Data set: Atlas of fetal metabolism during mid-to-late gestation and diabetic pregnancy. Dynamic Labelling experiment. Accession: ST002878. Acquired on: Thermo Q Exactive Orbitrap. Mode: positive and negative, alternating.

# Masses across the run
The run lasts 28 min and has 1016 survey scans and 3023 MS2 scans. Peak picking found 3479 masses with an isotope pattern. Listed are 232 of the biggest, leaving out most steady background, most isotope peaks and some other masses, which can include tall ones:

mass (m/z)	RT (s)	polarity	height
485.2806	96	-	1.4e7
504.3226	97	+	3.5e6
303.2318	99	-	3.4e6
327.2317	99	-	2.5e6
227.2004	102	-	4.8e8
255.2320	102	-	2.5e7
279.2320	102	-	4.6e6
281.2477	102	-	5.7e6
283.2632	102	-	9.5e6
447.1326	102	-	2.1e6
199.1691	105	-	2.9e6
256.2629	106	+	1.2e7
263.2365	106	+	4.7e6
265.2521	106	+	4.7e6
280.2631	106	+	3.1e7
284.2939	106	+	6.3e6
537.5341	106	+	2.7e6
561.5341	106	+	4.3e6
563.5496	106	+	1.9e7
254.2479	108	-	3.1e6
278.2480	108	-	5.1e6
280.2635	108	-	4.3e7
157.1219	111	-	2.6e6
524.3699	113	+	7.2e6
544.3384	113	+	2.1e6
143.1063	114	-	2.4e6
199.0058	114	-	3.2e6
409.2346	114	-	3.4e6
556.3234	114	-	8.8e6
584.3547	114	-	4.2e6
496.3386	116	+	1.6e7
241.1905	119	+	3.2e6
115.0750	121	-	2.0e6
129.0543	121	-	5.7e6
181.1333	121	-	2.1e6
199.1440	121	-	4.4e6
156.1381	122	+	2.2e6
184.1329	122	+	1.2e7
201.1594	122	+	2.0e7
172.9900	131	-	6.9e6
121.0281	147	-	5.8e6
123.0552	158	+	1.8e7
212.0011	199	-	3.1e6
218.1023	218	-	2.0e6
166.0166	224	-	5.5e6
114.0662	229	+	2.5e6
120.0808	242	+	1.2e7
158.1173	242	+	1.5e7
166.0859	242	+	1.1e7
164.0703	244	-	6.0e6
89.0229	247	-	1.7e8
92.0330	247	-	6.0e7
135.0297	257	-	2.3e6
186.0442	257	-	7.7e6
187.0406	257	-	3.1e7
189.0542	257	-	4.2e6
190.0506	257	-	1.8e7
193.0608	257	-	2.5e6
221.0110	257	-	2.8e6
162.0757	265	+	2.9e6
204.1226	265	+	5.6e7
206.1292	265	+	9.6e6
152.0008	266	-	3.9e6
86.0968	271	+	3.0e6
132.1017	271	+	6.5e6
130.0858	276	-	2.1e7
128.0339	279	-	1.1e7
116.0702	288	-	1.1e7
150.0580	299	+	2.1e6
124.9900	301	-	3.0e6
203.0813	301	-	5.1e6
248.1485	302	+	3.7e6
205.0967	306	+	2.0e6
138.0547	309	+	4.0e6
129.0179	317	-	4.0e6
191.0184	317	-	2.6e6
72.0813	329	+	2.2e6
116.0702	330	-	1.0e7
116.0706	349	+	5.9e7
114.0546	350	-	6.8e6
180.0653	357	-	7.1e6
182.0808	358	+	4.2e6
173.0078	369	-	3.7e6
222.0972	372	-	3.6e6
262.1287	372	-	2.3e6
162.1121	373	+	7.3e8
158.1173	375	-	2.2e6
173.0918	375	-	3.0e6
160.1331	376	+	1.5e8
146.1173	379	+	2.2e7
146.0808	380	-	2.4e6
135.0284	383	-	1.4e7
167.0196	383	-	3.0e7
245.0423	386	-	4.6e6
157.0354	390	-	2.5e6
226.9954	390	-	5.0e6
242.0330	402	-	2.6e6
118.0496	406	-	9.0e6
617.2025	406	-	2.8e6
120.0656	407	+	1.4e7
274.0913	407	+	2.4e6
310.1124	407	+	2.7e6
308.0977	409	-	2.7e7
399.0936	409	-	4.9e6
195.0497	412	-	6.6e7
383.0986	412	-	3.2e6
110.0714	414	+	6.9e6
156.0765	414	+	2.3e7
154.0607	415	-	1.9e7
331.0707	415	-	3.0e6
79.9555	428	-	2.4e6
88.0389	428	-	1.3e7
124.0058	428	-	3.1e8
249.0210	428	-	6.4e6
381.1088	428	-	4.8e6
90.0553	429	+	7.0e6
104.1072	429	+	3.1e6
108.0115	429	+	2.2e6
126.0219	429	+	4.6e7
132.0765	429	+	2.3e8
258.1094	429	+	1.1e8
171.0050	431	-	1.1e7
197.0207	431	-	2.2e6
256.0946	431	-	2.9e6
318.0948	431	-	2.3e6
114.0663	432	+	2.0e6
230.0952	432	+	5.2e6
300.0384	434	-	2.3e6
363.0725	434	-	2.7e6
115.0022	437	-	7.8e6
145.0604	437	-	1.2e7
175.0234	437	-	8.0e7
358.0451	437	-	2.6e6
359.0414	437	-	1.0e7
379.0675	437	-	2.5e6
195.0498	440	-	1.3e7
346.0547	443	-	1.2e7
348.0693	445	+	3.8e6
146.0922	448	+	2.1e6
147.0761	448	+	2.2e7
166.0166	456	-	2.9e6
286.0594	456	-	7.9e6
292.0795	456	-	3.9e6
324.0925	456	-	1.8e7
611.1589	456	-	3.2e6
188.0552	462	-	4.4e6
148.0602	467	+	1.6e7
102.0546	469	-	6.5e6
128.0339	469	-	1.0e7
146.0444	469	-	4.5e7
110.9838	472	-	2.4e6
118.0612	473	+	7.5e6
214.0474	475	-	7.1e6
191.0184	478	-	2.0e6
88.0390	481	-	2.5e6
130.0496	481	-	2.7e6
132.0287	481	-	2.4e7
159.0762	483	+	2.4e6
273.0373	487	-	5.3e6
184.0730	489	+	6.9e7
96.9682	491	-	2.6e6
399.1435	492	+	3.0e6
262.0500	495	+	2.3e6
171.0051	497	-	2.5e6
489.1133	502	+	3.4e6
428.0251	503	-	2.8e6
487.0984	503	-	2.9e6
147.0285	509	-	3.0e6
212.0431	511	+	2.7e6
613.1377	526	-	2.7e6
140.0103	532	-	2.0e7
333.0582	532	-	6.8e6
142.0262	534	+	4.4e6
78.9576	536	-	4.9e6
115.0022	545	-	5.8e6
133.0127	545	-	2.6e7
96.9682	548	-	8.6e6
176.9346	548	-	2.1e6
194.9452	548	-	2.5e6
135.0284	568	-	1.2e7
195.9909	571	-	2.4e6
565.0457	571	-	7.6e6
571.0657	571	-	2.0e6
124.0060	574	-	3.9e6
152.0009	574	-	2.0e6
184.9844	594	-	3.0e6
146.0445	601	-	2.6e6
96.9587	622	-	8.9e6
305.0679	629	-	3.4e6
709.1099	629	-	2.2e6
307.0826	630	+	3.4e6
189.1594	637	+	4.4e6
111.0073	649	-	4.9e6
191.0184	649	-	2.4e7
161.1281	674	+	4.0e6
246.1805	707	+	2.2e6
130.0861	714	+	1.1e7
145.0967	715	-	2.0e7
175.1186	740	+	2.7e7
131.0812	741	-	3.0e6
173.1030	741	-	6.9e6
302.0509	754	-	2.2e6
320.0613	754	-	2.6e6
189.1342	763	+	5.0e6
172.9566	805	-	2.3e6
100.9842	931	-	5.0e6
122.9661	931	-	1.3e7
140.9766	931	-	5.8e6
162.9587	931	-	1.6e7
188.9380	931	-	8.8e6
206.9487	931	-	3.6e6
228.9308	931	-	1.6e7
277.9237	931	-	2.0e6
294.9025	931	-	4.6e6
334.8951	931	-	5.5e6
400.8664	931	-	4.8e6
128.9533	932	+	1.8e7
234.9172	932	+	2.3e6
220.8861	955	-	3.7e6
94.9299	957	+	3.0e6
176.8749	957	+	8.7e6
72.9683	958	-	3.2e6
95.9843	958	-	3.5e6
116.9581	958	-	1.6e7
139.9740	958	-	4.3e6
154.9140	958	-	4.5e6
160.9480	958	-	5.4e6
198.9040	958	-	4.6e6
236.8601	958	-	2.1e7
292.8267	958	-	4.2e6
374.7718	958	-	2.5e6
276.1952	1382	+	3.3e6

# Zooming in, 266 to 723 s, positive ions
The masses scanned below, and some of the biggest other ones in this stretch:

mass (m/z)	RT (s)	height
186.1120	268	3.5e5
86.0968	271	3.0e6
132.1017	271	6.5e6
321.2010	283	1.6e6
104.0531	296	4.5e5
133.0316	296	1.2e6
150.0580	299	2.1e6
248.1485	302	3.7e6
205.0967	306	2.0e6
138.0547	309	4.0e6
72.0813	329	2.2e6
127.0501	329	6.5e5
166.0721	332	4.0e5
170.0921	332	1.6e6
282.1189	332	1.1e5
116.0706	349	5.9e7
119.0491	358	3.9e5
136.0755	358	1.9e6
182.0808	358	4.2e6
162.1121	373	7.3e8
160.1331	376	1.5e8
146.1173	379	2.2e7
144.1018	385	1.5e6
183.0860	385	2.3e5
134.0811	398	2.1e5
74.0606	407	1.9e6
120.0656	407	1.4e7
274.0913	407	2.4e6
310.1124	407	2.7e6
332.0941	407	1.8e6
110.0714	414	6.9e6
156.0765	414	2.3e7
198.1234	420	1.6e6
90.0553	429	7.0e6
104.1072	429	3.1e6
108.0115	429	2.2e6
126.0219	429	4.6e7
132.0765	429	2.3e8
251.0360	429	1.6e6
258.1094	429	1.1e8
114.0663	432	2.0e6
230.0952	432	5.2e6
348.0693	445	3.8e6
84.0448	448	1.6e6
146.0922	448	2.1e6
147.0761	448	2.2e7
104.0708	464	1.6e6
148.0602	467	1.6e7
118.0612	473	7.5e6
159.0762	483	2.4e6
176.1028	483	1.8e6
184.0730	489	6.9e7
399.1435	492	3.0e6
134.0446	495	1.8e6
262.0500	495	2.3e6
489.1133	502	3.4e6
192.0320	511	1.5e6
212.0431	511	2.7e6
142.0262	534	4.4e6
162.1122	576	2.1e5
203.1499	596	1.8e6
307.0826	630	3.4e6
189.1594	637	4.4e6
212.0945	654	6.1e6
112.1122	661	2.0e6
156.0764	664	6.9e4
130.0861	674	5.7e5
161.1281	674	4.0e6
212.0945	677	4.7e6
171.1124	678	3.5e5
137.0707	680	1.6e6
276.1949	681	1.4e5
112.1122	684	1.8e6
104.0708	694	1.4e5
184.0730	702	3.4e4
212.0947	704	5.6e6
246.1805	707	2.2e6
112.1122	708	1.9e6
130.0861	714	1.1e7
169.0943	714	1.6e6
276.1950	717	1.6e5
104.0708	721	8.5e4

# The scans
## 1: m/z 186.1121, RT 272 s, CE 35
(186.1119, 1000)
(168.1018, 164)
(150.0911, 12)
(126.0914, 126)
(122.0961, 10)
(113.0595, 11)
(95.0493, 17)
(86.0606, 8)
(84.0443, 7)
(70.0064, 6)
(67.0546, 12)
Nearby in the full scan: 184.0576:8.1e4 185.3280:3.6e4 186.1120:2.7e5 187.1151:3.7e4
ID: Likely formula C9H15NO3 ([M+H]+, ion C9H16NO3+). Estimated probability 0.86.
Chance of each structure for C9H15NO3 [M+H]+:
Ecgonine, CN1C2CCC1C(C(=O)O)C(O)C2 0.38
2-[(1R,5S)-3-oxa-9-azabicyclo[3.3.1]nonan-7-yl]acetic acid, O=C(O)CC1CC2COCC(C1)N2 0.06
something else 0.56
Annotated peaks:
m/z 186.1119 precursor
m/z 168.1018 C9H14NO2+
m/z 150.0911 C9H12NO+
m/z 126.0914 C7H12NO+
m/z 122.0961 C8H12N+
m/z 113.0595 C6H9O2+
m/z 95.0493 C6H7O+
m/z 86.0606 C4H8NO+
m/z 84.0443 C4H6NO+
m/z 67.0546 C5H7+

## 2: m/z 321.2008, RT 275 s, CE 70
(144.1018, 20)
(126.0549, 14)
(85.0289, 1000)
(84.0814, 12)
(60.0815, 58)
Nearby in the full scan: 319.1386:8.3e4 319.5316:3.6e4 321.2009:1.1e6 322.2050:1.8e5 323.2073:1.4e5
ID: Best formula C14H28N2O6 as [M+H]+; not identified further.
Annotated peaks:
m/z 85.0289 C4H5O2+
m/z 60.0815 C3H10N+

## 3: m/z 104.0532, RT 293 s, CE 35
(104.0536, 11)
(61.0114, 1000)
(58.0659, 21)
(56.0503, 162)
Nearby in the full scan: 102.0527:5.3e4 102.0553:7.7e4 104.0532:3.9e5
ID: Likely formula C4H9NS ([M+H]+, ion C4H10NS+). Estimated probability 0.94.
Chance of each structure for C4H9NS [M+H]+:
CSCCC=N (in silico) 0.17
1-(methylsulfanylmethyl)aziridine, CSCN1CC1 0.10
N-(methylsulfanylmethyl)ethenamine, C=CNCSC 0.05
something else 0.68
Annotated peaks:
m/z 104.0536 precursor
m/z 61.0114 C2H5S+
m/z 56.0503 C3H6N+

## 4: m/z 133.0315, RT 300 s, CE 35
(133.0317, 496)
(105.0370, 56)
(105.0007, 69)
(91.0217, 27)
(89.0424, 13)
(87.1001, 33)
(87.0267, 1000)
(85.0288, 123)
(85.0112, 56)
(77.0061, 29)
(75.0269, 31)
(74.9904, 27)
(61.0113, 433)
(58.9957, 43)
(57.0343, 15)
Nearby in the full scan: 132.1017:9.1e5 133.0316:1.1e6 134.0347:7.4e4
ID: Likely formula C5H8O2S ([M+H]+, ion C5H9O2S+). Estimated probability 0.93. Likely class: Lactones.
Chance of each structure for C5H8O2S [M+H]+:
3-methylsulfanyloxolan-2-one, CSC1CCOC1=O 0.42
something else 0.58
Annotated peaks:
m/z 133.0317 precursor
m/z 105.0370 C4H9OS+
m/z 105.0007 C3H5O2S+
m/z 87.0267 C4H7S+
m/z 85.0288 C4H5O2+
m/z 85.0112 C4H5S+
m/z 61.0113 C2H5S+
m/z 58.9957 C2H3S+

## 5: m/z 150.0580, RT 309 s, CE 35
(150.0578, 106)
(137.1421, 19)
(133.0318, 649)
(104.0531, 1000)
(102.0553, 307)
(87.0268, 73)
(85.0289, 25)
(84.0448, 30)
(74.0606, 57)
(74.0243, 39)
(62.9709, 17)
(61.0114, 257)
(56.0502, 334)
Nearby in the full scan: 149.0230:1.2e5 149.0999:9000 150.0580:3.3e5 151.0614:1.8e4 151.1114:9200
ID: Level 2: Methionine | C5H11NO2S | [M+H]+ | C(CC(N)C(=O)O)SC.
Annotated peaks:
m/z 150.0578 precursor
m/z 133.0318 C5H9O2S+
m/z 104.0531 C4H10NS+
m/z 102.0553 C4H8NO2+
m/z 87.0268 C4H7S+
m/z 85.0289 C4H5O2+
m/z 84.0448 C4H6NO+
m/z 74.0606 C3H8NO+
m/z 74.0243 C2H4NO2+
m/z 61.0114 C2H5S+
m/z 56.0502 C3H6N+

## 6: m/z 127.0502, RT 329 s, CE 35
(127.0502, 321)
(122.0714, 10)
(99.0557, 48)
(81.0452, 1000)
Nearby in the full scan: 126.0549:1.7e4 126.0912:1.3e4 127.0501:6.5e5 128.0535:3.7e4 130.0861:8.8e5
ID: Ion formula C5H7N2O2+; adduct and structure open. Estimated probability 0.99.
Chance of each structure for C5H6N2O2 [M+H]+:
1-Imidazoleacetic acid, O=C(O)Cn1ccnc1 0.11
4-imidazoleacetic acid, O=C(O)Cc1cnc[nH]1 0.11
something else 0.78
Annotated peaks:
m/z 127.0502 precursor
m/z 99.0557 C4H7N2O+
m/z 81.0452 C4H5N2+

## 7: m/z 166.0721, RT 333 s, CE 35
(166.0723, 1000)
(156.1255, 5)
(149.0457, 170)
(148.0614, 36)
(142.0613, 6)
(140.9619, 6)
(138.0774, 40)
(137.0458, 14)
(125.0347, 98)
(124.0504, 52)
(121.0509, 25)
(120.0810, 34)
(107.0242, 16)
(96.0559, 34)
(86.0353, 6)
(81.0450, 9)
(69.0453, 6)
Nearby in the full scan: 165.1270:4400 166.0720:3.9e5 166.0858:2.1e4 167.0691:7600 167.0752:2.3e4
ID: Likely formula C6H7N5O ([M+H]+, ion C6H8N5O+). Estimated probability 0.98.
Annotated peaks:
m/z 166.0723 precursor
m/z 149.0457 C6H5N4O+
m/z 148.0614 C6H6N5+
m/z 138.0774 C5H8N5+
m/z 137.0458 C5H5N4O+
m/z 124.0504 C5H6N3O+
m/z 121.0509 C5H5N4+
m/z 107.0242 C5H3N2O+
m/z 96.0559 C4H6N3+
m/z 81.0450 C4H5N2+

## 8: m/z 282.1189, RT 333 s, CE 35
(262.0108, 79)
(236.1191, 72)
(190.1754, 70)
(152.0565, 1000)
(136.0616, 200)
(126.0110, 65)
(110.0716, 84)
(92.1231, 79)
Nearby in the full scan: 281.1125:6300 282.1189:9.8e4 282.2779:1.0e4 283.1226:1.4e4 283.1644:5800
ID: Likely formula C11H15N5O4 ([M+H]+, ion C11H16N5O4+). Estimated probability 0.93.
Annotated peaks:
m/z 152.0565 C5H6N5O+
m/z 136.0616 C5H6N5+
m/z 110.0716 C5H8N3+

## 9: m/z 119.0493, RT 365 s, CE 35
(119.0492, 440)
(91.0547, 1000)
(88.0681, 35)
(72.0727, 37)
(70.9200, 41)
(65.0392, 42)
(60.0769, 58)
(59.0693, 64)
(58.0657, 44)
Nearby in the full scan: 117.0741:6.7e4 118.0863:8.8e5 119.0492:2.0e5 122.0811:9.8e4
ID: Ion formula C8H7O+; adduct and structure open. May be an in-source fragment. Estimated probability 0.99.
Annotated peaks:
m/z 119.0492 precursor
m/z 91.0547 C7H7+
m/z 65.0392 C5H5+

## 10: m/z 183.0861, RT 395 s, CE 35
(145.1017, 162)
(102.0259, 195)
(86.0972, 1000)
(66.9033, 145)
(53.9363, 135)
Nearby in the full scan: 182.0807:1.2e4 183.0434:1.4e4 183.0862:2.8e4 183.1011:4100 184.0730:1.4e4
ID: Unknown.

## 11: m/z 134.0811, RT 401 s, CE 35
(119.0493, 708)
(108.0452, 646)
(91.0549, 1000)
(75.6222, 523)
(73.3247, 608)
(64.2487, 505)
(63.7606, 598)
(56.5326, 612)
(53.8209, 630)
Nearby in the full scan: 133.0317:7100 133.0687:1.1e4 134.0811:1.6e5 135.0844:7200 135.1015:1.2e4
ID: Best ion formula, uncertain: C5H12NO3+. Much of the strong signal is not assigned to this ion.

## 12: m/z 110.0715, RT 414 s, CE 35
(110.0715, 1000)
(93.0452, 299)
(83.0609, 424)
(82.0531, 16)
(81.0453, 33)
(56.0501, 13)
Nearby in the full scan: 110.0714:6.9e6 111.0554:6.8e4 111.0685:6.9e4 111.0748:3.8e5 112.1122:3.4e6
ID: Ion formula C5H8N3+; adduct and structure open. May be an in-source fragment. Estimated probability 1.00.
Annotated peaks:
m/z 110.0715 precursor
m/z 93.0452 C5H5N2+
m/z 83.0609 C4H7N2+
m/z 81.0453 C4H5N2+

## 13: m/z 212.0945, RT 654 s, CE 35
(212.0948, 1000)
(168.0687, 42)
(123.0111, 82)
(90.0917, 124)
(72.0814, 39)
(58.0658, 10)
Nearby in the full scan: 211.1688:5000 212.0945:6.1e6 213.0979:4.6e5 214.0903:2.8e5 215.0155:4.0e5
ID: Ion formula C7H18NO4S+; adduct and structure open. Estimated probability 1.00.
Annotated peaks:
m/z 212.0948 precursor
m/z 168.0687 C5H14NO3S+
m/z 123.0111 C3H7O3S+
m/z 90.0917 C4H12NO+
m/z 72.0814 C4H10N+
m/z 58.0658 C3H8N+

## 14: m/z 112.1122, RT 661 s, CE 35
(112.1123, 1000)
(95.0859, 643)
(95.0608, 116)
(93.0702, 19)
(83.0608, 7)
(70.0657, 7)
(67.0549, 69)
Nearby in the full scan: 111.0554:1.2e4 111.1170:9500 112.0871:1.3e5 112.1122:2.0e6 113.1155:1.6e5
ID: Ion formula C7H14N+; adduct and structure open. Estimated probability 1.00.
Annotated peaks:
m/z 112.1123 precursor
m/z 95.0859 C7H11+
m/z 67.0549 C5H7+

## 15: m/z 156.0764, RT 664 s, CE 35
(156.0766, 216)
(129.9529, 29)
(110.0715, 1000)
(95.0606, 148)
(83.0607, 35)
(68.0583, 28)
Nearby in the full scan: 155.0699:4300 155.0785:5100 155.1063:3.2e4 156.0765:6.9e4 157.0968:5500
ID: [M+H]+ of C6H9N3O2: histidine, NC(Cc1c[nH]cn1)C(=O)O. Estimated probability 0.95.
Chance of each structure for C6H9N3O2 [M+H]+:
histidine, NC(Cc1c[nH]cn1)C(=O)O 0.95
something else 0.05
Annotated peaks:
m/z 156.0766 precursor
m/z 110.0715 C5H8N3+ histidine immonium
m/z 95.0606 C5H7N2+

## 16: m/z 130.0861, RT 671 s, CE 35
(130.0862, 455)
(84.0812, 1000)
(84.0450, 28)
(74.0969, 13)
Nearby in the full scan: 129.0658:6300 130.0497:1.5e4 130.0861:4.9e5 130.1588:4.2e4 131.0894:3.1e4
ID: Ion formula C6H12NO2+; adduct and structure open. May be an in-source fragment. Estimated probability 1.00.
Annotated peaks:
m/z 130.0862 precursor
m/z 84.0812 C5H10N+

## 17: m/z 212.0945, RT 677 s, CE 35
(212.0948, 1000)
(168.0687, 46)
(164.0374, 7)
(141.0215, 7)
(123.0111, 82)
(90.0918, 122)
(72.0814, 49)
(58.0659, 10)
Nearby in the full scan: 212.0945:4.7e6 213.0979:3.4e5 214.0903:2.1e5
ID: Ion formula C7H18NO4S+; adduct and structure open. Estimated probability 1.00. Likely class: Organic sulfonic acids and derivatives.
Annotated peaks:
m/z 212.0948 precursor
m/z 168.0687 C5H14NO3S+
m/z 164.0374 C5H10NO3S+
m/z 141.0215 C3H9O4S+
m/z 123.0111 C3H7O3S+
m/z 90.0918 C4H12NO+
m/z 72.0814 C4H10N+
m/z 58.0659 C3H8N+

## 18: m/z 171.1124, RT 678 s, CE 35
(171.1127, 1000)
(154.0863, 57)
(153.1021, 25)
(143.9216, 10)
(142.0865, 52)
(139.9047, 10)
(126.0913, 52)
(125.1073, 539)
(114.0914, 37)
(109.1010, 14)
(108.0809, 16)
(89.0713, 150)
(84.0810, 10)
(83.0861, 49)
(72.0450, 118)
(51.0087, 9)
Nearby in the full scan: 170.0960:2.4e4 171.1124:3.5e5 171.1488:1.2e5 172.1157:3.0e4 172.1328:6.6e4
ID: Ion formula C8H15N2O2+; adduct and structure open. Estimated probability 0.99.
Annotated peaks:
m/z 171.1127 precursor
m/z 154.0863 C8H12NO2+
m/z 153.1021 C8H13N2O+
m/z 142.0865 C7H12NO2+
m/z 126.0913 C7H12NO+
m/z 125.1073 C7H13N2+
m/z 114.0914 C6H12NO+
m/z 89.0713 C3H9N2O+
m/z 83.0861 C6H11+
m/z 72.0450 C3H6NO+

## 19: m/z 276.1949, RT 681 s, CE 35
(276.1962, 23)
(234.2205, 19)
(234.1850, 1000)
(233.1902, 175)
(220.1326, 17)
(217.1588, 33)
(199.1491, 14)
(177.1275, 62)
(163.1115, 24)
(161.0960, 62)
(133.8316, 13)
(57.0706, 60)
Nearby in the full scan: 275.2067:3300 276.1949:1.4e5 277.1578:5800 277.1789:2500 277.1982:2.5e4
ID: Ion formula C17H26NO2+; adduct and structure open. Estimated probability 0.99.
Annotated peaks:
m/z 276.1962 precursor
m/z 234.1850 C15H24NO+
m/z 233.1902 C16H25O+
m/z 177.1275 C12H17O+
m/z 161.0960 C11H13O+
m/z 57.0706 C4H9+

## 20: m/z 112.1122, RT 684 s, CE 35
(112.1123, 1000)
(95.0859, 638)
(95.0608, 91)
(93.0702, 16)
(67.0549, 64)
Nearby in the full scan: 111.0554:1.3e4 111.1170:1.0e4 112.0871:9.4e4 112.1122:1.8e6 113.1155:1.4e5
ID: Ion formula C7H14N+; adduct and structure open. Estimated probability 1.00.
Annotated peaks:
m/z 112.1123 precursor
m/z 95.0859 C7H11+
m/z 67.0549 C5H7+

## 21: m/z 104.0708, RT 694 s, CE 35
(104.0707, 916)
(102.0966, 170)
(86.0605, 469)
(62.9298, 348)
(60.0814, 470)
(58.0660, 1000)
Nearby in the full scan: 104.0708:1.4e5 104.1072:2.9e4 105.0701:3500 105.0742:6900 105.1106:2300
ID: Ion formula C4H10NO2+; adduct and structure open. Estimated probability 0.94.
Chance of each structure for C4H9NO2 [M+H]+:
3-amino-1-hydroxybutan-2-one, CC(N)C(=O)CO 0.07
1-hydroxy-1-(methylamino)propan-2-one, CNC(O)C(C)=O 0.05
1-amino-1-hydroxybutan-2-one, CCC(=O)C(N)O 0.04
something else 0.84
Annotated peaks:
m/z 104.0707 precursor
m/z 86.0605 C4H8NO+
m/z 60.0814 C3H10N+
m/z 58.0660 C3H8N+

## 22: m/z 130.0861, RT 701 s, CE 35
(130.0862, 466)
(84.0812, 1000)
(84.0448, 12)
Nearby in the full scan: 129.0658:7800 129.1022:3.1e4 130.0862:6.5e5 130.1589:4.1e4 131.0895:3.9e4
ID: Likely formula C6H11NO2 ([M+H]+, ion C6H12NO2+). Estimated probability 0.96. Likely class: Carboxylic acids and derivatives.
Chance of each structure for C6H11NO2 [M+H]+:
Pipecolic acid, O=C(O)C1CCCCN1 0.11
cycloleucine, NC1(C(=O)O)CCCC1 0.04
something else 0.85
Annotated peaks:
m/z 130.0862 precursor
m/z 84.0812 C5H10N+

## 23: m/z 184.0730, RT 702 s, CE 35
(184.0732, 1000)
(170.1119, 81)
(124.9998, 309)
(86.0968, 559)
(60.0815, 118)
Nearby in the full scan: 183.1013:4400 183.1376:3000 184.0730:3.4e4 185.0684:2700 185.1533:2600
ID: Ion formula C5H15NO4P+; adduct and structure open. Estimated probability 1.00.
Annotated peaks:
m/z 184.0732 precursor
m/z 124.9998 C2H6O4P+
m/z 86.0968 C5H12N+
m/z 60.0815 C3H10N+

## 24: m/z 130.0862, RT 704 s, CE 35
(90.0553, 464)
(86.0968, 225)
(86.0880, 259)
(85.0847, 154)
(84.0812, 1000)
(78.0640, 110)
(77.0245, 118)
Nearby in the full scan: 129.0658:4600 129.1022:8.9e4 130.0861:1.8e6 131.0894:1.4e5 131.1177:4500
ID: Ion formula C6H12NO2+; adduct and structure open. Estimated probability 0.99.
Chance of each structure for C6H11NO2 [M+H]+:
2-(prop-1-en-2-ylamino)propanoic acid, C=C(C)NC(C)C(=O)O 0.36
something else 0.64
Annotated peaks:
m/z 90.0553 C3H8NO2+
m/z 86.0968 C5H12N+
m/z 84.0812 C5H10N+

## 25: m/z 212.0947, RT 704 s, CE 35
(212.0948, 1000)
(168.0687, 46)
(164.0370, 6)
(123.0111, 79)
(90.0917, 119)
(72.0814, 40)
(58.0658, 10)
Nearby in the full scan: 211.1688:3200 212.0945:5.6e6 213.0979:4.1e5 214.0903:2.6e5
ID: Ion formula C7H18NO4S+; adduct and structure open. Estimated probability 1.00.
Annotated peaks:
m/z 212.0948 precursor
m/z 168.0687 C5H14NO3S+
m/z 164.0370 C5H10NO3S+
m/z 123.0111 C3H7O3S+
m/z 90.0917 C4H12NO+
m/z 72.0814 C4H10N+
m/z 58.0658 C3H8N+

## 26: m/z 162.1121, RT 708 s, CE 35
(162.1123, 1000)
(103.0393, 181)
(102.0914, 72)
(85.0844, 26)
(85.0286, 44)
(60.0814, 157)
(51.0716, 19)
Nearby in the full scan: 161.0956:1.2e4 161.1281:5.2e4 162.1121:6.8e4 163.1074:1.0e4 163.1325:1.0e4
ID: Ion formula C7H16NO3+; adduct and structure open. Estimated probability 1.00.
Annotated peaks:
m/z 162.1123 precursor
m/z 103.0393 C4H7O3+
m/z 102.0914 C5H12NO+
m/z 85.0286 C4H5O2+
m/z 60.0814 C3H10N+

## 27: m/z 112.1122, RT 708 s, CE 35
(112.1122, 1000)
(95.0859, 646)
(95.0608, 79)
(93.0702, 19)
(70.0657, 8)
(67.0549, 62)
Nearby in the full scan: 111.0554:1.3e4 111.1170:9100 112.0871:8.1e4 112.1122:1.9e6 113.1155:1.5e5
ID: Ion formula C7H14N+; adduct and structure open. Estimated probability 1.00.
Annotated peaks:
m/z 112.1122 precursor
m/z 95.0859 C7H11+
m/z 67.0549 C5H7+

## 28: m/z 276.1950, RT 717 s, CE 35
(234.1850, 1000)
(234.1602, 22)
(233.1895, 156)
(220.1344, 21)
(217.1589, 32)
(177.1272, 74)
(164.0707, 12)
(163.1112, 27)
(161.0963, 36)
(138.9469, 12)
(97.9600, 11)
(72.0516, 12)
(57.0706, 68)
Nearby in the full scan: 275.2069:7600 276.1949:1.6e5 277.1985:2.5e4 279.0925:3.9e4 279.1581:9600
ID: Ion formula C17H26NO2+; adduct and structure open. Estimated probability 0.99.
Annotated peaks:
m/z 234.1850 C15H24NO+
m/z 233.1895 C16H25O+
m/z 177.1272 C12H17O+
m/z 57.0706 C4H9+

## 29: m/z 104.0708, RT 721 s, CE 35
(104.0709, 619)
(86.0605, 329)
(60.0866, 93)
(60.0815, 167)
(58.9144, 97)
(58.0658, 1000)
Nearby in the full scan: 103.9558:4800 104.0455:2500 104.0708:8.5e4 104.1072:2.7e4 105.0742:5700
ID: Ion formula C4H10NO2+; adduct and structure open. Estimated probability 0.90.
Chance of each structure for C4H9NO2 [M+H]+:
2-(dimethylamino)-2-hydroxyacetaldehyde, CN(C)C(O)C=O 0.06
N-Ethylglycine, CCNCC(=O)O 0.03
N-Methyl-alanine, CNC(C)C(=O)O 0.03
something else 0.88
Annotated peaks:
m/z 104.0709 precursor
m/z 86.0605 C4H8NO+
m/z 60.0815 C3H10N+
m/z 58.0658 C3H8N+

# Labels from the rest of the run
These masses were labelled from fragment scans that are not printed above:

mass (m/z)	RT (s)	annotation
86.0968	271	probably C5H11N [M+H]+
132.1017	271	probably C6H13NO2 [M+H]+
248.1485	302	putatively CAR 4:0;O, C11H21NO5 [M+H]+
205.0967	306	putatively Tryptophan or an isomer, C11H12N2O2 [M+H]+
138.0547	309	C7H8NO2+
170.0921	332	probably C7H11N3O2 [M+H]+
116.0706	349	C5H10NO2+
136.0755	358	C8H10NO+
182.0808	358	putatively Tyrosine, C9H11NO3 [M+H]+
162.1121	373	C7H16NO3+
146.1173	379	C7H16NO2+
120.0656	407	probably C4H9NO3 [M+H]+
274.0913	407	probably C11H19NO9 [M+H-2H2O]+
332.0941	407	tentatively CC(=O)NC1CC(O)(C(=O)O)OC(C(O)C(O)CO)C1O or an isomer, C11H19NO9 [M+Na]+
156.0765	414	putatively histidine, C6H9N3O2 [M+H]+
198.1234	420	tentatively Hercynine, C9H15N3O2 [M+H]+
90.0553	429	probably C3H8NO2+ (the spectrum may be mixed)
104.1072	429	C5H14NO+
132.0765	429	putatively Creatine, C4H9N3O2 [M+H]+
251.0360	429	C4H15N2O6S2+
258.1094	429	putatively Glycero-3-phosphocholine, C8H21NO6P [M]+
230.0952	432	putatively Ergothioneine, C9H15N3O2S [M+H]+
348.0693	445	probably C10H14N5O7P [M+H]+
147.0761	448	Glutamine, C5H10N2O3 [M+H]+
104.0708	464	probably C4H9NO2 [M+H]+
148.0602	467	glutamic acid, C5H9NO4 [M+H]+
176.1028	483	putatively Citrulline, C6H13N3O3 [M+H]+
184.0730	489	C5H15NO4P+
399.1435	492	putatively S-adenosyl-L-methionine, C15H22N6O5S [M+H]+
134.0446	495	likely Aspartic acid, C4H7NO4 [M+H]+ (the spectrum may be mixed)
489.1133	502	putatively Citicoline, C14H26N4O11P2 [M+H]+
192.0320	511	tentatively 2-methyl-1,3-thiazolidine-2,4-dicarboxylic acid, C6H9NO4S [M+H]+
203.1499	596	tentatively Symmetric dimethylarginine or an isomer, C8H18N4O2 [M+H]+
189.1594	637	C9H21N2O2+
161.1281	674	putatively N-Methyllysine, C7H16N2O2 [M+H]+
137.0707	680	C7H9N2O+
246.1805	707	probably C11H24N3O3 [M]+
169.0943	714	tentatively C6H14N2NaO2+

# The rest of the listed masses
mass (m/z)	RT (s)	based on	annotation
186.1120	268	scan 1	probably C9H15NO3 [M+H]+
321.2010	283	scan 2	probably C14H28N2O6 [M+H]+
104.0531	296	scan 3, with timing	C4H10NS+, probably an in-source fragment of the molecule that gives 150.0580 (putatively Methionine)
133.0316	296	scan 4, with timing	probably [M+H-NH3]+ of the molecule that gives 150.0580 (putatively Methionine)
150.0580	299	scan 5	putatively Methionine, C5H11NO2S [M+H]+
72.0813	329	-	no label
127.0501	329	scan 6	C5H7N2O2+
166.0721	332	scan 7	probably C6H7N5O [M+H]+
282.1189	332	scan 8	probably C11H15N5O4 [M+H]+
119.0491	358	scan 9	C8H7O+
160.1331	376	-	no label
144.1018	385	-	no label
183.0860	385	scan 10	no label
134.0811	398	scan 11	tentatively C5H12NO3+ (the spectrum may be mixed)
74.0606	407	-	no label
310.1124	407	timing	probably [M+H]+ of the molecule that gives 332.0941 (tentatively CC(=O)NC1CC(O)(C(=O)O)OC(C(O)C(O)CO)C1O or an isomer)
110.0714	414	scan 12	C5H8N3+
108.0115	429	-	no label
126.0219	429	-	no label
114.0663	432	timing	probably [M+H-H2O]+ of the molecule that gives 132.0765 (putatively Creatine)
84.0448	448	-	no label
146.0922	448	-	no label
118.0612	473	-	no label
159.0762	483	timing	probably [M+H-NH3]+ of the molecule that gives 176.1028 (putatively Citrulline)
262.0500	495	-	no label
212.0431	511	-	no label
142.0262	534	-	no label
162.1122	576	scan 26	C7H16NO3+
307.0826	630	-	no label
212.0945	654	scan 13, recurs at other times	C7H18NO4S+ (perhaps background, or a peak's tail)
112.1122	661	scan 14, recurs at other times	C7H14N+ (perhaps background, or a peak's tail)
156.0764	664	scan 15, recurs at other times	histidine, C6H9N3O2 [M+H]+ (perhaps background, or a peak's tail)
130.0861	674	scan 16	C6H12NO2+
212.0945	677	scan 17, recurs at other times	C7H18NO4S+ (perhaps background, or a peak's tail)
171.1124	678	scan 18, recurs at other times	C8H15N2O2+ (perhaps background, or a peak's tail)
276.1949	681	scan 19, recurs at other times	C17H26NO2+ (perhaps background, or a peak's tail)
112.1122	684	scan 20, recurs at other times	C7H14N+ (perhaps background, or a peak's tail)
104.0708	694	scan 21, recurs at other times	C4H10NO2+ (perhaps background, or a peak's tail)
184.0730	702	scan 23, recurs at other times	C5H15NO4P+ (perhaps background, or a peak's tail)
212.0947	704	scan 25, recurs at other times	C7H18NO4S+ (perhaps background, or a peak's tail)
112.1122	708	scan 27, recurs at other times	C7H14N+ (perhaps background, or a peak's tail)
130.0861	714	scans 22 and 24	probably C6H11NO2 [M+H]+
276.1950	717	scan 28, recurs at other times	C17H26NO2+ (perhaps background, or a peak's tail)
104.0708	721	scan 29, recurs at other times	C4H10NO2+ (perhaps background, or a peak's tail)

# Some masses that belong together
- At 299 s, 3 masses probably come from one molecule, putatively Methionine (C5H11NO2S): 150.0580 [M+H]+, 133.0316 [M+H-NH3]+ and 104.0531 fragment.
- At 407 s, 2 masses probably come from one molecule, tentatively CC(=O)NC1CC(O)(C(=O)O)OC(C(O)C(O)CO)C1O or an isomer (C11H19NO9): 332.0941 [M+Na]+ and 310.1124 [M+H]+.
- At 429 s, 2 masses probably come from one molecule, putatively Creatine (C4H9N3O2): 132.0765 [M+H]+ and 114.0663 [M+H-H2O]+.
- At 483 s, 2 masses probably come from one molecule, putatively Citrulline (C6H13N3O3): 176.1028 [M+H]+ and 159.0762 [M+H-NH3]+.